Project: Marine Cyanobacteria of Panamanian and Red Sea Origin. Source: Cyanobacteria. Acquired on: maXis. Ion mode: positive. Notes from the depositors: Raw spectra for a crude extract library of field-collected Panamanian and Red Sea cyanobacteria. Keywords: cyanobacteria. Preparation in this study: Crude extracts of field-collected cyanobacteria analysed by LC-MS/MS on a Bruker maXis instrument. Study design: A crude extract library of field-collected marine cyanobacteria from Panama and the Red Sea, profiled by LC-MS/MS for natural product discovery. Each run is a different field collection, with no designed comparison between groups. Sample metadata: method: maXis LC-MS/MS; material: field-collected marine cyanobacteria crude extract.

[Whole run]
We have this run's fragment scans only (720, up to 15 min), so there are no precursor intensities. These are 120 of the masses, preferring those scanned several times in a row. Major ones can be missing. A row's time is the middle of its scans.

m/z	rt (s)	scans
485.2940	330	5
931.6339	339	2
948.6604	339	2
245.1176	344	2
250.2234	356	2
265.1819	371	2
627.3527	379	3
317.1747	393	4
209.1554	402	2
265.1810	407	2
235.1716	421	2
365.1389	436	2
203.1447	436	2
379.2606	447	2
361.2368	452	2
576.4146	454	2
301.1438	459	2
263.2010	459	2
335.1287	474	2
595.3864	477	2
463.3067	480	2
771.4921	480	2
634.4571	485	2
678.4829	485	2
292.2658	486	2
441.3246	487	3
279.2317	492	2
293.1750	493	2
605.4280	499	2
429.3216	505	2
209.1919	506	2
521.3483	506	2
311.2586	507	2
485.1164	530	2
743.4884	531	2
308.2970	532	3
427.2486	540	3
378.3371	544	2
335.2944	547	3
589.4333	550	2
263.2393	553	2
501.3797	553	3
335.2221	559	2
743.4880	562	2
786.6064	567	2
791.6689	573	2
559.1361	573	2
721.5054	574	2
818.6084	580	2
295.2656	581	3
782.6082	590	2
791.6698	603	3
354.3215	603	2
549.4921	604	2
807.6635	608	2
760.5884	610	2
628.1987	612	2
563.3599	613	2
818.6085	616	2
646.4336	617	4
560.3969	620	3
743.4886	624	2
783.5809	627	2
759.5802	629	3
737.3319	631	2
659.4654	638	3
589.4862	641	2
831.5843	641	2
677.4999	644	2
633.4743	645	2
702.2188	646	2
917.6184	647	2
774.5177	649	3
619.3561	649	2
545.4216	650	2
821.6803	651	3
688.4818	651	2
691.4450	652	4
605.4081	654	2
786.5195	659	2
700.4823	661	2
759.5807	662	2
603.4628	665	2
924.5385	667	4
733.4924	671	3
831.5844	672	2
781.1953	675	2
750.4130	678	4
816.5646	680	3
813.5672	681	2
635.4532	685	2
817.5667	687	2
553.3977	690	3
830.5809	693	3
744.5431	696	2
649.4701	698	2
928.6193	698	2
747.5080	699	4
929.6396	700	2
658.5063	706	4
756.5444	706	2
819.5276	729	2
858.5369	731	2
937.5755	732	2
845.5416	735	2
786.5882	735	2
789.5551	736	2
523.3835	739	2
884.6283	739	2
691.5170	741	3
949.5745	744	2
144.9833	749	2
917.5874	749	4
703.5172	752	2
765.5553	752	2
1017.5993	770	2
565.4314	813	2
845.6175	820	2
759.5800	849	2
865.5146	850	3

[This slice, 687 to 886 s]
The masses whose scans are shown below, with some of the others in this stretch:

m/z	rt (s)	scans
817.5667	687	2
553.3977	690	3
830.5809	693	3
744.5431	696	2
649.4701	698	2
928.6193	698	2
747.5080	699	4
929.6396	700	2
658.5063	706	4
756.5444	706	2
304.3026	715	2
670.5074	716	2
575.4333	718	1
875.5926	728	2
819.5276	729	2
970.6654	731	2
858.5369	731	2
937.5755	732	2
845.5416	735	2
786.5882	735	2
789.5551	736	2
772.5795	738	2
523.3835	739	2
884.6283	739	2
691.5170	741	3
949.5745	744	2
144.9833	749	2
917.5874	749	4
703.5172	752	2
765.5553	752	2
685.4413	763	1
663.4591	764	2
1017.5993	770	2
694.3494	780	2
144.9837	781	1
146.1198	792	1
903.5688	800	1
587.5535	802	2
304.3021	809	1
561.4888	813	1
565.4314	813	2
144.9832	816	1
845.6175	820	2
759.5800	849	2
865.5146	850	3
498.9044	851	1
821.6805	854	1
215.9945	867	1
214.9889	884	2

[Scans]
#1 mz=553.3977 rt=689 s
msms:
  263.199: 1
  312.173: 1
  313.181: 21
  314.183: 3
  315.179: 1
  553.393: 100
Ion C30H58NaO5S+, likely [M+Na]+ of C30H58O5S; structure open. Estimated probability 0.71.
Structure candidates for C30H58O5S [M+Na]+, most likely first: Didodecyl 3,3'-sulphinylbispropionate, CCCCCCCCCCCCOC(=O)CC[S+]([O-])CCC(=O)OCCCCCCCCCCCC, p=0.21 | other, p=0.79

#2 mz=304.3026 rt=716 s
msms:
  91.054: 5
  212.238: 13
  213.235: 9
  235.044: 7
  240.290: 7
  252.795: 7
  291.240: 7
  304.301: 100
Tentatively Benzododecinium, CCCCCCCCCCCC[N+](C)(C)Cc1ccccc1 or a related isomer (C21H38N, [M]+).

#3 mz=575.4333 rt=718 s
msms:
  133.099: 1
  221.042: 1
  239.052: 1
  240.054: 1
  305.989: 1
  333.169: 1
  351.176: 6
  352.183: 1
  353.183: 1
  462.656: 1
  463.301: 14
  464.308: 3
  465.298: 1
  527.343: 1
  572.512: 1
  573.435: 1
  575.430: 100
Ion formula probably C33H60NaO6+. This scan alone may not settle the call. Estimated probability 0.72.
Peaks: 575.430 precursor | 463.301 C25H44NaO6+ (loss of C8H16) | 351.176 C17H28NaO6+ | 333.169 C17H26NaO5+
Structure candidates for C33H60O6 [M+Na]+, most likely first: tris(2-ethylhexyl) cyclohexane-1,2,4-tricarboxylate, CCCCC(CC)COC(=O)C1CCC(C(=O)OCC(CC)CCCC)C(C(=O)OCC(CC)CCCC)C1, p=0.19 | tris(2-ethylhexyl) cyclohexane-1,3,5-tricarboxylate, CCCCC(CC)COC(=O)C1CC(C(=O)OCC(CC)CCCC)CC(C(=O)OCC(CC)CCCC)C1, p=0.06 | other, p=0.75

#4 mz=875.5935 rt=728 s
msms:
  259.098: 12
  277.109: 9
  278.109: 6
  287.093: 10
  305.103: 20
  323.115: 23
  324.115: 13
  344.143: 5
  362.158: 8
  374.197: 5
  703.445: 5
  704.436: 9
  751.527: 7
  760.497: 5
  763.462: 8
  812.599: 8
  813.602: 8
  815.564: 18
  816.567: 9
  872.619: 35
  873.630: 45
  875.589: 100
Ion formula probably C48H84NaO12+. Estimated probability 0.57.
Peaks: 875.589 precursor | 815.564 C46H80NaO10+ (loss of C2H4O2) | 763.462 C40H68NaO12+ (loss of C8H16) | 703.445 C38H64NaO10+ (loss of C10H20O2) | 323.115 C16H19O7+ | 305.103 C16H17O6+ | 287.093 C16H15O5+ | 277.109 C15H17O5+ | 259.098 C15H15O4+

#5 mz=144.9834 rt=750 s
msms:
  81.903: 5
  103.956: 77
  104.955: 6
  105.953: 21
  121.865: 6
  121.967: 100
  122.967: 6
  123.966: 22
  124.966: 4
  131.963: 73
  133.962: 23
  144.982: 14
Reads as inorganic or metal-containing ion. Estimated probability 0.80.

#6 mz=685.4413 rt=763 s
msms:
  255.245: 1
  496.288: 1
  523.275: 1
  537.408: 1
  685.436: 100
Likely Tris(2,4-di-tert-butylphenyl)phosphate, CC(C)(C)c1ccc(OP(=O)(Oc2ccc(C(C)(C)C)cc2C(C)(C)C)Oc2ccc(C(C)(C)C)cc2C(C)(C)C)c(C(C)(C)C)c1 (C42H63O4P, [M+Na]+). Estimated probability 0.78. Likely class: Organic phosphoric acids and derivatives. This ion alone may not settle the call.

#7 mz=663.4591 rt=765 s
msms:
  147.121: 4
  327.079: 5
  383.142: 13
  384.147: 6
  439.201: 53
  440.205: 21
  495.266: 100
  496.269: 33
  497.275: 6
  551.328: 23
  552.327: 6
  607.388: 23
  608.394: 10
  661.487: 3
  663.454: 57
Comes out with scan 6, and the two masses fit one molecule, C42H63O4P, as [M+Na]+ there and [M+H]+ here. Likely Tris(2,4-di-tert-butylphenyl)phosphate, CC(C)(C)c1ccc(OP(=O)(Oc2ccc(C(C)(C)C)cc2C(C)(C)C)Oc2ccc(C(C)(C)C)cc2C(C)(C)C)c(C(C)(C)C)c1 or a close isomer (C42H63O4P, [M+H]+). Estimated probability 0.75. Likely class: Organic phosphoric acids and derivatives.
Peaks: 663.454 precursor | 607.388 C38H56O4P+ (loss of C4H8) | 551.328 C34H48O4P+ (loss of C8H16) | 495.266 C30H40O4P+ (loss of C12H24) | 439.201 C26H32O4P+ | 383.142 C22H24O4P+
Structure candidates for C42H63O4P [M+H]+, most likely first: Tris(2,4-di-tert-butylphenyl)phosphate, CC(C)(C)c1ccc(OP(=O)(Oc2ccc(C(C)(C)C)cc2C(C)(C)C)Oc2ccc(C(C)(C)C)cc2C(C)(C)C)c(C(C)(C)C)c1, p=0.42 | other, p=0.58

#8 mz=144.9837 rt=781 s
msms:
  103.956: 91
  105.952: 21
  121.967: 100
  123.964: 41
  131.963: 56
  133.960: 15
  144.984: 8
Reads as inorganic or metal-containing ion. Estimated probability 0.80.

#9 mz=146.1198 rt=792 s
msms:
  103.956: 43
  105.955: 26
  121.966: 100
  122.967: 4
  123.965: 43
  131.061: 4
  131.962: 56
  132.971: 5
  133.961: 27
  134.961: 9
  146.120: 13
Reads as inorganic or metal-containing ion. Estimated probability 0.80.

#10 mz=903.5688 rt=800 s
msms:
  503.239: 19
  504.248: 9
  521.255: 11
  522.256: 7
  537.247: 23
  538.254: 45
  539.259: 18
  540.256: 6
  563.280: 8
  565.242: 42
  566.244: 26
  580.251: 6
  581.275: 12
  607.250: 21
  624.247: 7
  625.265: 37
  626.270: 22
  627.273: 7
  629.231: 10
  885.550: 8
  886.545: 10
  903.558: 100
Ion formula probably C55H75N4O7+. Estimated probability 0.54.
Peaks: 903.558 precursor | 886.545 C55H72N3O7+ (loss of NH3) | 885.550 C55H73N4O6+ (loss of H2O) | 625.265 C35H37N4O7+ | 581.275 C34H37N4O5+ | 580.251 C34H34N3O6+ | 565.242 C33H33N4O5+ | 537.247 C32H33N4O4+ | 522.256 C29H36N3O6+
Structure candidates for C55H74N4O7 [M+H]+, most likely first: C=Cc1c(C)c2cc3nc(c4c5nc(cc6[nH]c(cc1[nH]2)c(C)c6CC)C(C)=C5C(=O)OC4(O)C(=O)OC)C(CCC(=O)OCC=C(C)CCCC(C)CCCC(C)CCCC(C)C)C3C, p=0.26 | CCC1=C(C)C2=NC1=CC1=C(C)C3=C(O)C(O)(C(=O)OC)C(=C4NC(=CC5=NC(=C2)C(C(C)=O)=C5C)C(C)C4CCC(=O)OCC=C(C)CCCC(C)CCCC(C)CCCC(C)C)C3=N1, p=0.13 | other, p=0.61

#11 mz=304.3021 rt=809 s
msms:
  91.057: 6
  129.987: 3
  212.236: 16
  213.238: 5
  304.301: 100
Ion formula probably C21H38N+. This scan alone may not settle the call. Estimated probability 0.86.
Peaks: 304.301 precursor | 212.236 C14H30N+ (loss of C7H8)

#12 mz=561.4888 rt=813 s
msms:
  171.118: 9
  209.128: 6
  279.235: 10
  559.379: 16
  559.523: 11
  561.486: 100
Ion formula probably C36H65O4+. The call may need more than this one scan.

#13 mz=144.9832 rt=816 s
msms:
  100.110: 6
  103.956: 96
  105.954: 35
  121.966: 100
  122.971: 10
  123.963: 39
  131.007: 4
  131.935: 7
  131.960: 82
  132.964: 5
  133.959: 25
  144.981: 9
Reads as inorganic or metal-containing ion. Estimated probability 0.80.

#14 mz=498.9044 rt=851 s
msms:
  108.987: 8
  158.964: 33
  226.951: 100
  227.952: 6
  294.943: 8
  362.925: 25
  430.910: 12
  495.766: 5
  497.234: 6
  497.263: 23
Reads as salt cluster ion. Estimated probability 0.80.

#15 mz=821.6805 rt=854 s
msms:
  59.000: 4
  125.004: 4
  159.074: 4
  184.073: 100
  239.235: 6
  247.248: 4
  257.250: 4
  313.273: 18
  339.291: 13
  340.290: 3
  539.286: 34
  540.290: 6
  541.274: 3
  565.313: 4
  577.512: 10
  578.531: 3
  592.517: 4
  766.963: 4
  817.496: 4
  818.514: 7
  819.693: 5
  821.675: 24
Tentatively the lipid PC 37:0 (C45H90NO8P, [M+NH4]+). Estimated probability 0.58.
Peaks: 821.675 precursor | 313.273 C19H37O3+ | 239.235 C16H31O+ | 184.073 C5H15NO4P+

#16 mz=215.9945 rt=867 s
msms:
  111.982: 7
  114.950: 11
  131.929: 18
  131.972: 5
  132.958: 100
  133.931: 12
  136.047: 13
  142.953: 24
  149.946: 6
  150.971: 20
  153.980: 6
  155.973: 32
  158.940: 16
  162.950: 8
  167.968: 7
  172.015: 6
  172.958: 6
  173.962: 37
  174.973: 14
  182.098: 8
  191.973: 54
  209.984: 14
Reads as inorganic or metal-containing ion. Estimated probability 0.80.

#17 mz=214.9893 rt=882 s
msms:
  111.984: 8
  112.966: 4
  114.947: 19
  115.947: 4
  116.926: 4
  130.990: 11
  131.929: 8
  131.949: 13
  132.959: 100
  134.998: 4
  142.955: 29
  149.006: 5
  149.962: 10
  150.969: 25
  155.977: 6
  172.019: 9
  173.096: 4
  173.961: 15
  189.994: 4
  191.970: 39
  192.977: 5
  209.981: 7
Reads as inorganic or metal-containing ion. Estimated probability 0.80.

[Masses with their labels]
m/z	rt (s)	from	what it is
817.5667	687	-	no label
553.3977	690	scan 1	probably C30H58O5S [M+Na]+
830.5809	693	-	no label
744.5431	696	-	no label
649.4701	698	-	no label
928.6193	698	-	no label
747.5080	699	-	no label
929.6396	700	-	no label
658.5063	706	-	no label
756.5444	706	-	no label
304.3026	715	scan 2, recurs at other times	tentatively Benzododecinium or an isomer, C21H38N [M]+, usually a lab contaminant (perhaps background, or a peak's tail)
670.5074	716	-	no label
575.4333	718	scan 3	tentatively C33H60NaO6+
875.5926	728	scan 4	tentatively C48H84NaO12+
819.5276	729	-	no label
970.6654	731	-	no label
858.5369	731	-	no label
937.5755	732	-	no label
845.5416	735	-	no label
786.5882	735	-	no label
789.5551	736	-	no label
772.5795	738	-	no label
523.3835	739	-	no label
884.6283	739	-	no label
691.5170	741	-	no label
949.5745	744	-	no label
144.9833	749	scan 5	probably an inorganic or metal-containing ion
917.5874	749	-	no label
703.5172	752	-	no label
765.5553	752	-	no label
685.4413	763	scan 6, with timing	probably [M+Na]+ of the molecule that gives 663.4591 (likely Tris(2,4-di-tert-butylphenyl)phosphate or an isomer), usually a lab contaminant
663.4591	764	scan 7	likely Tris(2,4-di-tert-butylphenyl)phosphate or an isomer, C42H63O4P [M+H]+, usually a lab contaminant
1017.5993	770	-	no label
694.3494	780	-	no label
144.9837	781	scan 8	probably an inorganic or metal-containing ion
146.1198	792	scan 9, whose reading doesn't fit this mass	no label
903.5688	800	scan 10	tentatively C55H75N4O7+
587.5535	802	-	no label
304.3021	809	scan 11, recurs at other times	tentatively C21H38N+ (perhaps background, or a peak's tail)
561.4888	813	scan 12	tentatively C36H65O4+
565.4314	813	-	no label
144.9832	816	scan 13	probably an inorganic or metal-containing ion
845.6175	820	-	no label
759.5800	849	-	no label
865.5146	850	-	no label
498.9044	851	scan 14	probably a salt cluster ion
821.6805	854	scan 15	tentatively PC 37:0, C45H90NO8P [M+NH4]+
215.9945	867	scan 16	probably an inorganic or metal-containing ion
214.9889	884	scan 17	probably an inorganic or metal-containing ion

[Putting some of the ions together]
- At 764 s, 2 masses probably come from one molecule, likely Tris(2,4-di-tert-butylphenyl)phosphate or an isomer (C42H63O4P), usually a lab contaminant: 663.4591 [M+H]+ and 685.4413 [M+Na]+.